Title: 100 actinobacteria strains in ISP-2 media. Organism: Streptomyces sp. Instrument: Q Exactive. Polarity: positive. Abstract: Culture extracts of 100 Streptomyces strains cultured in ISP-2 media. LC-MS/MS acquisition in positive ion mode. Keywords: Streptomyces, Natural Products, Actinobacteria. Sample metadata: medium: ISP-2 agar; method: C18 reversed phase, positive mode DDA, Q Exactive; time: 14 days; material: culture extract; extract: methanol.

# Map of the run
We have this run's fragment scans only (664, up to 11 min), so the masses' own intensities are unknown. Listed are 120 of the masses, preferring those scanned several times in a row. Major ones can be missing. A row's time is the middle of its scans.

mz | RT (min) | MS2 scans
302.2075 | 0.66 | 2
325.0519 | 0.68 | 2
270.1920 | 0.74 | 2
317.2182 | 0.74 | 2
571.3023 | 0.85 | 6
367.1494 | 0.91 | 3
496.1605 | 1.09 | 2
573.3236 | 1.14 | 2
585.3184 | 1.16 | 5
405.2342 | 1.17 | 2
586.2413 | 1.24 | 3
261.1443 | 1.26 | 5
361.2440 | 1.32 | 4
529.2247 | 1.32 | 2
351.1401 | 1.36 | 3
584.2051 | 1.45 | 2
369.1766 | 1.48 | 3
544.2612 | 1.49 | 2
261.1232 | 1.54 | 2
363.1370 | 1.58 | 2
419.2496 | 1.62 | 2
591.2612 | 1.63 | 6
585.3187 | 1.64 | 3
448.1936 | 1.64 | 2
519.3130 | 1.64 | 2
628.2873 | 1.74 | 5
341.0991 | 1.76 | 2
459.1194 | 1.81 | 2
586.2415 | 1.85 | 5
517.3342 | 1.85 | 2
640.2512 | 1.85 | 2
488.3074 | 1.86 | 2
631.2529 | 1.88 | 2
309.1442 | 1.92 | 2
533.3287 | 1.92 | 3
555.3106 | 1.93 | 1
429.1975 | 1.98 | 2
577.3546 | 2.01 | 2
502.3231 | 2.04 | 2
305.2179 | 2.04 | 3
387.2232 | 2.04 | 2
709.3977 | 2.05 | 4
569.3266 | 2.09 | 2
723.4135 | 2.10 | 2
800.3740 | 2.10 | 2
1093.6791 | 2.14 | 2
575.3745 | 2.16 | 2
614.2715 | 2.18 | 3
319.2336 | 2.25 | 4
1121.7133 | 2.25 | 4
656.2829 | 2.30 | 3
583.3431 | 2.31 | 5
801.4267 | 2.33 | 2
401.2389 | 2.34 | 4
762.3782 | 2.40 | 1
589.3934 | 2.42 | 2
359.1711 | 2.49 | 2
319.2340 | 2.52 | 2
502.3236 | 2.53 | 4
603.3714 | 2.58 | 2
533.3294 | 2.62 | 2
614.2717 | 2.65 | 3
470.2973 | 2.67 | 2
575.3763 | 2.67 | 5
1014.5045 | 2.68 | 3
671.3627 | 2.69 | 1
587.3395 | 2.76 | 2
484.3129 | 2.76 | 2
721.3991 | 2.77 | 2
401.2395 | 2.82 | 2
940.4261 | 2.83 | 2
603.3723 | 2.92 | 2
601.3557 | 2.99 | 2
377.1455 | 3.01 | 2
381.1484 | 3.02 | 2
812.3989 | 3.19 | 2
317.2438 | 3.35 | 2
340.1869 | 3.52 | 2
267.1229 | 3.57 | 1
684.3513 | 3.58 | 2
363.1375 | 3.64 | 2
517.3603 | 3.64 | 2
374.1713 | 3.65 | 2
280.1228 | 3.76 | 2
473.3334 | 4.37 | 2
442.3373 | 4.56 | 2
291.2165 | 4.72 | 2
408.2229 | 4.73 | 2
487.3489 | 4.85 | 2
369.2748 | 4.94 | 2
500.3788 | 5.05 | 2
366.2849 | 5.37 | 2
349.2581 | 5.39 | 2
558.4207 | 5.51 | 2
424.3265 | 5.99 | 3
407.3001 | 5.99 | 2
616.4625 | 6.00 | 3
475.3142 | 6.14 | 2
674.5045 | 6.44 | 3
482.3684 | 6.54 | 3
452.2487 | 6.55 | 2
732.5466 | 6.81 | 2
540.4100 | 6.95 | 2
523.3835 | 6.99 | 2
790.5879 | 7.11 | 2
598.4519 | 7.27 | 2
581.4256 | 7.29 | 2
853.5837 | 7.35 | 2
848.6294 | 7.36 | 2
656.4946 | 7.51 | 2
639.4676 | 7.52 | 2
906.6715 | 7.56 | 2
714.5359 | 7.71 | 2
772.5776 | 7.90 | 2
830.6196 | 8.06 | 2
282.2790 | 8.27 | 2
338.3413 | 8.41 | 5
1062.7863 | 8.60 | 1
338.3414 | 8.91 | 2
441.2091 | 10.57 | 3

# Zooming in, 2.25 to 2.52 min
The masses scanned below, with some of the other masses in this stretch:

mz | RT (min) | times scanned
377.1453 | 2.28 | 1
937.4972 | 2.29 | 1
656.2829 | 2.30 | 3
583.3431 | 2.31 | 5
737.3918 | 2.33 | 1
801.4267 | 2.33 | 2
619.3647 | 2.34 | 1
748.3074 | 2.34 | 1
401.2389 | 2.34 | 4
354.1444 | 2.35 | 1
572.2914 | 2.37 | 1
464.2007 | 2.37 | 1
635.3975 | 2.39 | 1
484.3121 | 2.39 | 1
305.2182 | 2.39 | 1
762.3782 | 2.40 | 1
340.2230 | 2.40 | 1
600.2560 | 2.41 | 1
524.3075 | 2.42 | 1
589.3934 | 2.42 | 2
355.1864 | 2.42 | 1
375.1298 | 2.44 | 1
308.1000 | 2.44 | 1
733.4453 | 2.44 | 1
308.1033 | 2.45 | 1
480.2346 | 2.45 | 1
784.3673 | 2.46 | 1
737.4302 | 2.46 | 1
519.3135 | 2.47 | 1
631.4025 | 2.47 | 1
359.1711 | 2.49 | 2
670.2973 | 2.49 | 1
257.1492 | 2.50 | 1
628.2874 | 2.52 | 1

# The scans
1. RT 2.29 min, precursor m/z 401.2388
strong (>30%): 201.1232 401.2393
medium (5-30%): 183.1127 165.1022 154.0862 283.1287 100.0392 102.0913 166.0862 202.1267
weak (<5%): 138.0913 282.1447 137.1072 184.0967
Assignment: [M+H]+ of Bisucaberin (C18H32N4O6); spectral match. O=C1CCC(=O)N(O)CCCCCNC(=O)CCC(=O)N(O)CCCCCN1.
Fragment ions: 100.0392: C4H6NO2+; 137.1072: C8H13N2+; 138.0913: C8H12NO+; 154.0862: C8H12NO2+; 165.1022: C9H13N2O+; 166.0862: C9H12NO2+; 183.1127: C9H15N2O2+; 184.0967: C9H14NO3+; 201.1232: C9H17N2O3+; 283.1287: C13H19N2O5+ (loss of C5H14N2O); 401.2393: precursor

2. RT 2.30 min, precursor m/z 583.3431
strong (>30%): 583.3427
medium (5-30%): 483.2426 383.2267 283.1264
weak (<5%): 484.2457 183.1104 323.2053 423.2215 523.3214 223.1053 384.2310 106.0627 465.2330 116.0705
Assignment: [M+Na]+ of C25H48N6O8: deferoxamine, CC(=O)N(O)CCCCCNC(=O)CCC(=O)N(O)CCCCCNC(=O)CCC(=O)N(O)CCCCCN, or an isomer much like it. Confidence 1.00.
Chance of each structure for C25H48N6O8 [M+Na]+: deferoxamine, CC(=O)N(O)CCCCCNC(=O)CCC(=O)N(O)CCCCCNC(=O)CCC(=O)N(O)CCCCCN, p=0.36; CCCC(CNC(=O)CCC(=O)N(O)CCCCCN)N(O)C(=O)CCC(=O)NCCCCCN(O)C(C)=O, p=0.10; CCC(=O)N(C(=O)N(O)CCCCCN)C(CC)CCN(O)C(=O)CCC(=O)NCCCCCN(O)C(C)=O, p=0.09; CC(=O)ONCCCCCNC(=O)CCC(=O)N(O)CCCCCNC(=O)CCC(=O)N(O)CCCCCN, p=0.08; none of these, p=0.37
Fragment ions: 183.1104: C7H16N2NaO2+; 223.1053: C9H16N2NaO3+; 283.1264: C11H20N2NaO5+; 383.2267: C16H32N4NaO5+; 423.2215: C18H32N4NaO6+ (loss of C7H16N2O2); 483.2426: C20H36N4NaO8+ (loss of C5H12N2); 523.3214: C23H44N6NaO6+ (loss of C2H4O2); 583.3427: precursor

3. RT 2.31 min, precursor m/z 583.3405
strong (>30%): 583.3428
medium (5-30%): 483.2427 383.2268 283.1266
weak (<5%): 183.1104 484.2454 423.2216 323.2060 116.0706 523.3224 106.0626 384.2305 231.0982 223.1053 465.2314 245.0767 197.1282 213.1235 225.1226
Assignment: [M+Na]+ of C25H48N6O8: deferoxamine, CC(=O)N(O)CCCCCNC(=O)CCC(=O)N(O)CCCCCNC(=O)CCC(=O)N(O)CCCCCN, or an isomer much like it. Confidence 0.99.
Chance of each structure for C25H48N6O8 [M+Na]+: deferoxamine, CC(=O)N(O)CCCCCNC(=O)CCC(=O)N(O)CCCCCNC(=O)CCC(=O)N(O)CCCCCN, p=0.36; CCCC(CNC(=O)CCC(=O)N(O)CCCCCN)N(O)C(=O)CCC(=O)NCCCCCN(O)C(C)=O, p=0.10; CCC(=O)N(C(=O)N(O)CCCCCN)C(CC)CCN(O)C(=O)CCC(=O)NCCCCCN(O)C(C)=O, p=0.09; CC(=O)ONCCCCCNC(=O)CCC(=O)N(O)CCCCCNC(=O)CCC(=O)N(O)CCCCCN, p=0.08; none of these, p=0.37
Fragment ions: 116.0706: C5H10NO2+; 183.1104: C7H16N2NaO2+; 283.1266: C11H20N2NaO5+; 383.2268: C16H32N4NaO5+; 423.2216: C18H32N4NaO6+ (loss of C7H16N2O2); 483.2427: C20H36N4NaO8+ (loss of C5H12N2); 523.3224: C23H44N6NaO6+ (loss of C2H4O2); 583.3428: precursor

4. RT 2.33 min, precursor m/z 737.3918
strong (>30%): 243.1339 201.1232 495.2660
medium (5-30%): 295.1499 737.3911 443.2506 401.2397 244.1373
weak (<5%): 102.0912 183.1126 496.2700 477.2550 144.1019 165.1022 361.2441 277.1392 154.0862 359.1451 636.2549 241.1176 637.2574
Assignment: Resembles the [M+H]+ spectrum of deferoxamine (CC(=O)N(O)CCCCCNC(=O)CCC(=O)N(O)CCCCCNC(=O)CCC(=O)N(O)CCCCCN, m/z 561.3606); the precursor differs by +C6H8O6. Likely C31H56N6O14, observed as [M+H]+. The formula is firmer than the structure.
Fragment ions: 102.0912: C5H12NO+; 144.1019: C7H14NO2+; 154.0862: C8H12NO2+; 165.1022: C9H13N2O+; 183.1126: C9H15N2O2+; 201.1232: C9H17N2O3+; 243.1339: C11H19N2O4+; 295.1499: C11H23N2O7+; 361.2441: C16H33N4O5+; 401.2397: C18H33N4O6+; 443.2506: C20H35N4O7+; 495.2660: C20H39N4O10+; 737.3911: precursor

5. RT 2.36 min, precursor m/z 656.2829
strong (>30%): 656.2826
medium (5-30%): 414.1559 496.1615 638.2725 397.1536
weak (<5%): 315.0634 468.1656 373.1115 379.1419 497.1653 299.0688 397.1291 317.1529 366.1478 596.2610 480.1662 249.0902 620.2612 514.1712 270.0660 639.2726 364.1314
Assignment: Best formula C31H38FN7O8 as [M+H]+; not identified further.
Fragment ions: 299.0688: C13H8FN6O2+; 373.1115: C12H17N6O8+; 379.1419: C17H20FN4O5+; 397.1536: C25H21N2O3+; 468.1656: C25H26NO8+ (loss of C6H13FN6); 496.1615: C24H23FN5O6+ (loss of C7H16N2O2); 514.1712: C24H25FN5O7+ (loss of C7H14N2O); 596.2610: C29H35FN7O6+ (loss of C2H4O2); 620.2612: C31H35FN7O6+ (loss of 2 H2O); 638.2725: C31H37FN7O7+ (loss of H2O); 656.2826: precursor

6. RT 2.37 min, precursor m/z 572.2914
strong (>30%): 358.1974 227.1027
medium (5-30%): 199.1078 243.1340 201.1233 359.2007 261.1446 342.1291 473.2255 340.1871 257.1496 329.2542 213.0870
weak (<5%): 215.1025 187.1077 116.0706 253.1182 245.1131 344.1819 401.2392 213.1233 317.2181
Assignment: C25H42N5O10+; most likely C25H41N5O10 as [M+H]+. No structure assigned. Confidence 0.96.
Fragment ions: 116.0706: C5H10NO2+; 187.1077: C8H15N2O3+; 199.1078: C9H15N2O3+; 201.1233: C9H17N2O3+; 213.0870: C9H13N2O4+; 215.1025: C9H15N2O4+; 227.1027: C10H15N2O4+; 243.1340: C11H19N2O4+; 253.1182: C12H17N2O4+; 257.1496: C12H21N2O4+; 261.1446: C11H21N2O5+; 329.2542: C16H33N4O3+; 340.1871: C16H26N3O5+; 342.1291: C14H20N3O7+; 358.1974: C16H28N3O6+

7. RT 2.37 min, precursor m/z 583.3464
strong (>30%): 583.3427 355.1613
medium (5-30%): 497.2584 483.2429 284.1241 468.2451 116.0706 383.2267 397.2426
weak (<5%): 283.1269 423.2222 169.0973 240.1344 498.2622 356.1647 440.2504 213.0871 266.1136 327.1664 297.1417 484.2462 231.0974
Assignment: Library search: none. Formula: undetermined. Fragments with one fitting formula: 169.0973 C8H13N2O2+, 116.0706 C5H10NO2+.

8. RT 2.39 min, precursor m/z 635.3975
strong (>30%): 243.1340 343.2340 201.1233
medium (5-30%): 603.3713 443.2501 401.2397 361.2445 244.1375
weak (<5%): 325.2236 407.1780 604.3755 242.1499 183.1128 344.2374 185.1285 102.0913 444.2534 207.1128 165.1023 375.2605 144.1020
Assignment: C28H55N6O10+; most likely C28H54N6O10 as [M+H]+. No structure assigned. Confidence 0.82.
Fragment ions: 201.1233: C9H17N2O3+; 243.1340: C11H19N2O4+; 325.2236: C16H29N4O3+; 343.2340: C16H31N4O4+; 361.2445: C16H33N4O5+; 401.2397: C18H33N4O6+; 407.1780: C15H27N4O9+; 443.2501: C20H35N4O7+ (loss of C8H20N2O3); 603.3713: C27H51N6O9+ (loss of CH4O)

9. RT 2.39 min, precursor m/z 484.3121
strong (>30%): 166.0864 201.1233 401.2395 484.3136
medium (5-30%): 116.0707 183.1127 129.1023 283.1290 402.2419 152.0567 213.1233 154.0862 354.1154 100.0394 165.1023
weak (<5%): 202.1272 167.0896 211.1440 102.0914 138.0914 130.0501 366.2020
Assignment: C23H42N5O6+; most likely C23H41N5O6 as [M+H]+. No structure assigned. Confidence 0.78.
Fragment ions: 100.0394: C4H6NO2+; 102.0914: C5H12NO+; 116.0707: C5H10NO2+; 129.1023: C6H13N2O+; 152.0567: C5H6N5O+; 154.0862: C8H12NO2+; 165.1023: C9H13N2O+; 166.0864: C9H12NO2+; 183.1127: C9H15N2O2+; 201.1233: C9H17N2O3+; 211.1440: C11H19N2O2+; 213.1233: C10H17N2O3+; 283.1290: C13H19N2O5+; 401.2395: C18H33N4O6+ (loss of C5H9N); 484.3136: precursor

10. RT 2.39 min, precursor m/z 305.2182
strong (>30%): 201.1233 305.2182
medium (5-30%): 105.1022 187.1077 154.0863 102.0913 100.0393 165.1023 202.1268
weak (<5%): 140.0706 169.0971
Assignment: C13H29N4O4+; most likely C13H28N4O4 as [M+H]+. No structure assigned. Confidence 0.83.
Chance of each structure for C13H28N4O4 [M+H]+: NCCCCN(O)C(=O)CCC(=O)NCCCCCNO (in silico), p=0.13; NCCCCCN(O)C(=O)CCC(=O)NCCCCNO (in silico), p=0.07; none of these, p=0.80
Fragment ions: 100.0393: C4H6NO2+; 102.0913: C5H12NO+; 105.1022: C4H13N2O+; 154.0863: C8H12NO2+; 165.1023: C9H13N2O+; 187.1077: C8H15N2O3+ (loss of C5H14N2O); 201.1233: C9H17N2O3+ (loss of C4H12N2O); 305.2182: precursor

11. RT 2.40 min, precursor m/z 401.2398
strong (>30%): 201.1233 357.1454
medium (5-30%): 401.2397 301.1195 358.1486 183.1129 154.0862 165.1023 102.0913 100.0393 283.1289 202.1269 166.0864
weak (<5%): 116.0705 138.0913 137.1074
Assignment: Composition C18H33N4O6+; not identified further. Confidence 1.00.
Fragment ions: 100.0393: C4H6NO2+; 102.0913: C5H12NO+; 116.0705: C5H10NO2+; 154.0862: C8H12NO2+; 165.1023: C9H13N2O+; 166.0864: C9H12NO2+; 183.1129: C9H15N2O2+; 201.1233: C9H17N2O3+; 283.1289: C13H19N2O5+ (loss of C5H14N2O); 401.2397: precursor

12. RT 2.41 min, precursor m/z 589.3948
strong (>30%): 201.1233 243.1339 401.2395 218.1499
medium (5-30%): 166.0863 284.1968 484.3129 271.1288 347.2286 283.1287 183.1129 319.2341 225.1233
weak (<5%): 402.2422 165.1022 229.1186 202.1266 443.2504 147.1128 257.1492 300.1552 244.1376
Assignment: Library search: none. Candidate ion formulas, none certain: C32H53N4O6+, score 0.15. Fragments with one fitting formula: 166.0863 C9H12NO2+.

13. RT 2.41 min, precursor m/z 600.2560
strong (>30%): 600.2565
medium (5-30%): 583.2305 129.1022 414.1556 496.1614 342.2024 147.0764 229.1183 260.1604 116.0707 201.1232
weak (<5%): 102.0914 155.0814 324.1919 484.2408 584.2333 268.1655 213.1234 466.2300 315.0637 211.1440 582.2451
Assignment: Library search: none. Candidate ion formulas, none certain: C31H34N7O6+, score 0.27; C30H38N3O10+, score 0.20; C25H43N3NaO10S+, score 0.09. Losses from the precursor: NH3 to 583.2305, H2O to 582.2451. Fragments with one fitting formula: 155.0814 C7H11N2O2+, 147.0764 C5H11N2O3+, 129.1022 C6H13N2O+, 116.0707 C5H10NO2+, 102.0914 C5H12NO+.

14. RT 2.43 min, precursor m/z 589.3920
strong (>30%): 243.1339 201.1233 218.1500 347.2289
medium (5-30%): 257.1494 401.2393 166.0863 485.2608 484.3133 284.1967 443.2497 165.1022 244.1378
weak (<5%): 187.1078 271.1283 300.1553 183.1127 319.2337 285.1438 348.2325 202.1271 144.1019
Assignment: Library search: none. Candidate ion formulas, none certain: C27H53N6O8+, score 0.67. The first would be C27H52N6O8 as [M+H]+. If C27H53N6O8+: peaks explained: 484.3133 C23H42N5O6+, 443.2497 C20H35N4O7+, 401.2393 C18H33N4O6+, 347.2289 C15H31N4O5+, 300.1553 C13H22N3O5+, 284.1967 C14H26N3O3+, 271.1283 C12H19N2O5+, 257.1494 C12H21N2O4+, 243.1339 C11H19N2O4+, 218.1500 C9H20N3O3+, 201.1233 C9H17N2O3+, 187.1078 C8H15N2O3+, 166.0863 C9H12NO2+, 165.1022 C9H13N2O+.

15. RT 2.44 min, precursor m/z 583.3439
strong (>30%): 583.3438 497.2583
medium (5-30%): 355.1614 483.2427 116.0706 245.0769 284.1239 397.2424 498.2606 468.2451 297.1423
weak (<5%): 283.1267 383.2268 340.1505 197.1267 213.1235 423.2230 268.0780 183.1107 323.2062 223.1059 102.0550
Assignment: [M+Na]+ of C25H48N6O8; a weak lead is deferoxamine, CC(=O)N(O)CCCCCNC(=O)CCC(=O)N(O)CCCCCNC(=O)CCC(=O)N(O)CCCCCN or something close to it. This scan alone may not settle the call. Confidence 0.67.
Chance of each structure for C25H48N6O8 [M+Na]+: deferoxamine, CC(=O)N(O)CCCCCNC(=O)CCC(=O)N(O)CCCCCNC(=O)CCC(=O)N(O)CCCCCN, p=0.23; CCCC(CNC(=O)CCC(=O)N(O)CCCCCN)N(O)C(=O)CCC(=O)NCCCCCN(O)C(C)=O, p=0.06; CCC(=O)N(C(=O)N(O)CCCCCN)C(CC)CCN(O)C(=O)CCC(=O)NCCCCCN(O)C(C)=O, p=0.06; CC(=O)ONCCCCCNC(=O)CCC(=O)N(O)CCCCCNC(=O)CCC(=O)N(O)CCCCCN, p=0.05; none of these, p=0.60
Fragment ions: 102.0550: C4H8NO2+; 116.0706: C5H10NO2+; 183.1107: C7H16N2NaO2+; 197.1267: C8H18N2NaO2+; 213.1235: C10H17N2O3+; 223.1059: C9H16N2NaO3+; 245.0769: C9H13N2O6+; 268.0780: C7H14N3O8+; 284.1239: C12H18N3O5+; 340.1505: C15H22N3O6+; 355.1614: C15H23N4O6+; 383.2268: C16H32N4NaO5+; 397.2424: C17H34N4NaO5+ (loss of C8H14N2O3); 483.2427: C20H36N4NaO8+ (loss of C5H12N2); 497.2583: C21H38N4NaO8+ (loss of C4H10N2); 583.3438: precursor

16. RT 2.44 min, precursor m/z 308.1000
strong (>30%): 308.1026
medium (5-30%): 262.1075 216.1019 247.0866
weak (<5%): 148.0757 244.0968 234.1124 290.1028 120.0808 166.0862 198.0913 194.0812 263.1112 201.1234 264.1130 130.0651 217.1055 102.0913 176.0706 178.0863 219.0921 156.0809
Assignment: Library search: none. Candidate ion formulas, none certain: C10H19N3O6P+, score 0.28. Fragments with one fitting formula: 120.0808 C8H10N+.

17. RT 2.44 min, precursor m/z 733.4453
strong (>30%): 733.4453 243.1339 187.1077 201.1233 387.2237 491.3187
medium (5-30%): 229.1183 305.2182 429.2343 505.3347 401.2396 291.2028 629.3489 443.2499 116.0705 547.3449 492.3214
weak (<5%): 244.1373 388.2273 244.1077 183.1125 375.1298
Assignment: Best ion formula, uncertain: C32H61N8O11+. Confidence 0.58.
Fragment ions: 116.0705: C5H10NO2+; 183.1125: C9H15N2O2+; 187.1077: C8H15N2O3+; 201.1233: C9H17N2O3+; 229.1183: C10H17N2O4+; 243.1339: C11H19N2O4+; 244.1077: C13H14N3O2+; 291.2028: C12H27N4O4+; 305.2182: C13H29N4O4+; 491.3187: C21H43N6O7+; 505.3347: C22H45N6O7+; 547.3449: C24H47N6O8+ (loss of C8H14N2O3); 629.3489: C28H49N6O10+ (loss of C4H12N2O); 733.4453: precursor

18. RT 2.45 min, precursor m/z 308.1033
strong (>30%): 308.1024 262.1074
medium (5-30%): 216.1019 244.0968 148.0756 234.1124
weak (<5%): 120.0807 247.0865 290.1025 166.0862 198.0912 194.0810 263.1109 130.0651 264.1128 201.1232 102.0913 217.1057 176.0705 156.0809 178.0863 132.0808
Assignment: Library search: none. Candidate ion formulas, none certain: C15H19NO4P+, score 0.12. Fragments with one fitting formula: 120.0807 C8H10N+.

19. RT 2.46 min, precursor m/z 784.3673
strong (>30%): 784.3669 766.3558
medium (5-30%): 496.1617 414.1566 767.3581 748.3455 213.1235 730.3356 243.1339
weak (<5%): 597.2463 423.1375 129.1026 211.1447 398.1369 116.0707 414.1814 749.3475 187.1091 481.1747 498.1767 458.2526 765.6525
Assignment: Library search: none. Formula: undetermined. Losses from the precursor: H2O to 766.3558, 2 H2O to 748.3455.

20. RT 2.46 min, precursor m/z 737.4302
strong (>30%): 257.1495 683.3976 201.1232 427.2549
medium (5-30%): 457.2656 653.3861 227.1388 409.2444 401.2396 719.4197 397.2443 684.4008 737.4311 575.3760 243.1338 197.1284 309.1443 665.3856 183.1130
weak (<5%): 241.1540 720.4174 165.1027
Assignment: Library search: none. Formula: undetermined. Losses from the precursor: H2O to 719.4197, 3 H2O to 683.3976.

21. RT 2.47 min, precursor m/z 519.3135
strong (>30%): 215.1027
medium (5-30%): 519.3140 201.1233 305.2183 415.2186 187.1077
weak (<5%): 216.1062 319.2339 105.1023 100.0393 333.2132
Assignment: C22H43N6O8+; most likely C22H42N6O8 as [M+H]+. No structure assigned. Confidence 1.00. Likely class: Fatty Acyls.
Fragment ions: 187.1077: C8H15N2O3+; 201.1233: C9H17N2O3+; 215.1027: C9H15N2O4+; 305.2183: C13H29N4O4+; 415.2186: C18H31N4O7+ (loss of C4H12N2O); 519.3140: precursor

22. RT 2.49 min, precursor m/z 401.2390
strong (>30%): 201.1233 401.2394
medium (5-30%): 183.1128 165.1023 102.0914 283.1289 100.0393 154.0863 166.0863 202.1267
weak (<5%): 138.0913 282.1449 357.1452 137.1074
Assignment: Formula C18H32N4O6, ion [M+H]+. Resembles Bisucaberin (O=C1CCC(=O)N(O)CCCCCNC(=O)CCC(=O)N(O)CCCCCN1) but not peak for peak; possibly an isomer.
Fragment ions: 100.0393: C4H6NO2+; 137.1074: C8H13N2+; 138.0913: C8H12NO+; 154.0863: C8H12NO2+; 165.1023: C9H13N2O+; 166.0863: C9H12NO2+; 183.1128: C9H15N2O2+; 201.1233: C9H17N2O3+; 283.1289: C13H19N2O5+ (loss of C5H14N2O); 401.2394: precursor

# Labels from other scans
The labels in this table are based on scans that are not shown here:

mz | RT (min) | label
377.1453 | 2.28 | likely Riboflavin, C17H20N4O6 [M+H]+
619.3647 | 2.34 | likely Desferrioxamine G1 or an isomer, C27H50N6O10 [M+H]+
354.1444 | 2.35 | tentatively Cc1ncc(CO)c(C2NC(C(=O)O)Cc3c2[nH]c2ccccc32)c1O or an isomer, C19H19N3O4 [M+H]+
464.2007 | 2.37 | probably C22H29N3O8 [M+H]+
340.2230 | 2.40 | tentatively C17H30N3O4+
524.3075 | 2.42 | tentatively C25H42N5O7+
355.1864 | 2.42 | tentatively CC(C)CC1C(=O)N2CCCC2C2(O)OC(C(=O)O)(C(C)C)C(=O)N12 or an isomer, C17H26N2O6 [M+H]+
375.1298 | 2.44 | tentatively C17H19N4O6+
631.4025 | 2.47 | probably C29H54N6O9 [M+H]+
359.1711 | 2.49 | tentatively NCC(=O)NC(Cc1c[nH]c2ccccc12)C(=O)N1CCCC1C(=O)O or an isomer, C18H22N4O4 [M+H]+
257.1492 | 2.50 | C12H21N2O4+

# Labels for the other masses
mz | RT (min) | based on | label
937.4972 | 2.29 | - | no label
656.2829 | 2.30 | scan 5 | probably C31H38FN7O8 [M+H]+
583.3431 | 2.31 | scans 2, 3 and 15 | deferoxamine or an isomer, C25H48N6O8 [M+Na]+
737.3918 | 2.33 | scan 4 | probably C31H56N6O14 [M+H]+
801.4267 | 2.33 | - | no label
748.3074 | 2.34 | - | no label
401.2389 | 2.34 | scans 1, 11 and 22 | putatively Bisucaberin, C18H32N4O6 [M+H]+
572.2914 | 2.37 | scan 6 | probably C25H41N5O10 [M+H]+
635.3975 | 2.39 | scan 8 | probably C28H54N6O10 [M+H]+
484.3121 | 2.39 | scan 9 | probably C23H41N5O6 [M+H]+
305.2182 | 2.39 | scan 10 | probably C13H28N4O4 [M+H]+
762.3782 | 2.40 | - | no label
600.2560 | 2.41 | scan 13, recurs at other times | no label (perhaps background, or a peak's tail)
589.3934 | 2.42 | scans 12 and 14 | no label
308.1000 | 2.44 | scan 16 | no label
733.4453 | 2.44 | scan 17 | tentatively C32H61N8O11+
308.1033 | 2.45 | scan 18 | no label
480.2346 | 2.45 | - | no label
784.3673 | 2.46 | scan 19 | no label
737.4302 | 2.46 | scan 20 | no label
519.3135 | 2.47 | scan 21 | probably C22H42N6O8 [M+H]+
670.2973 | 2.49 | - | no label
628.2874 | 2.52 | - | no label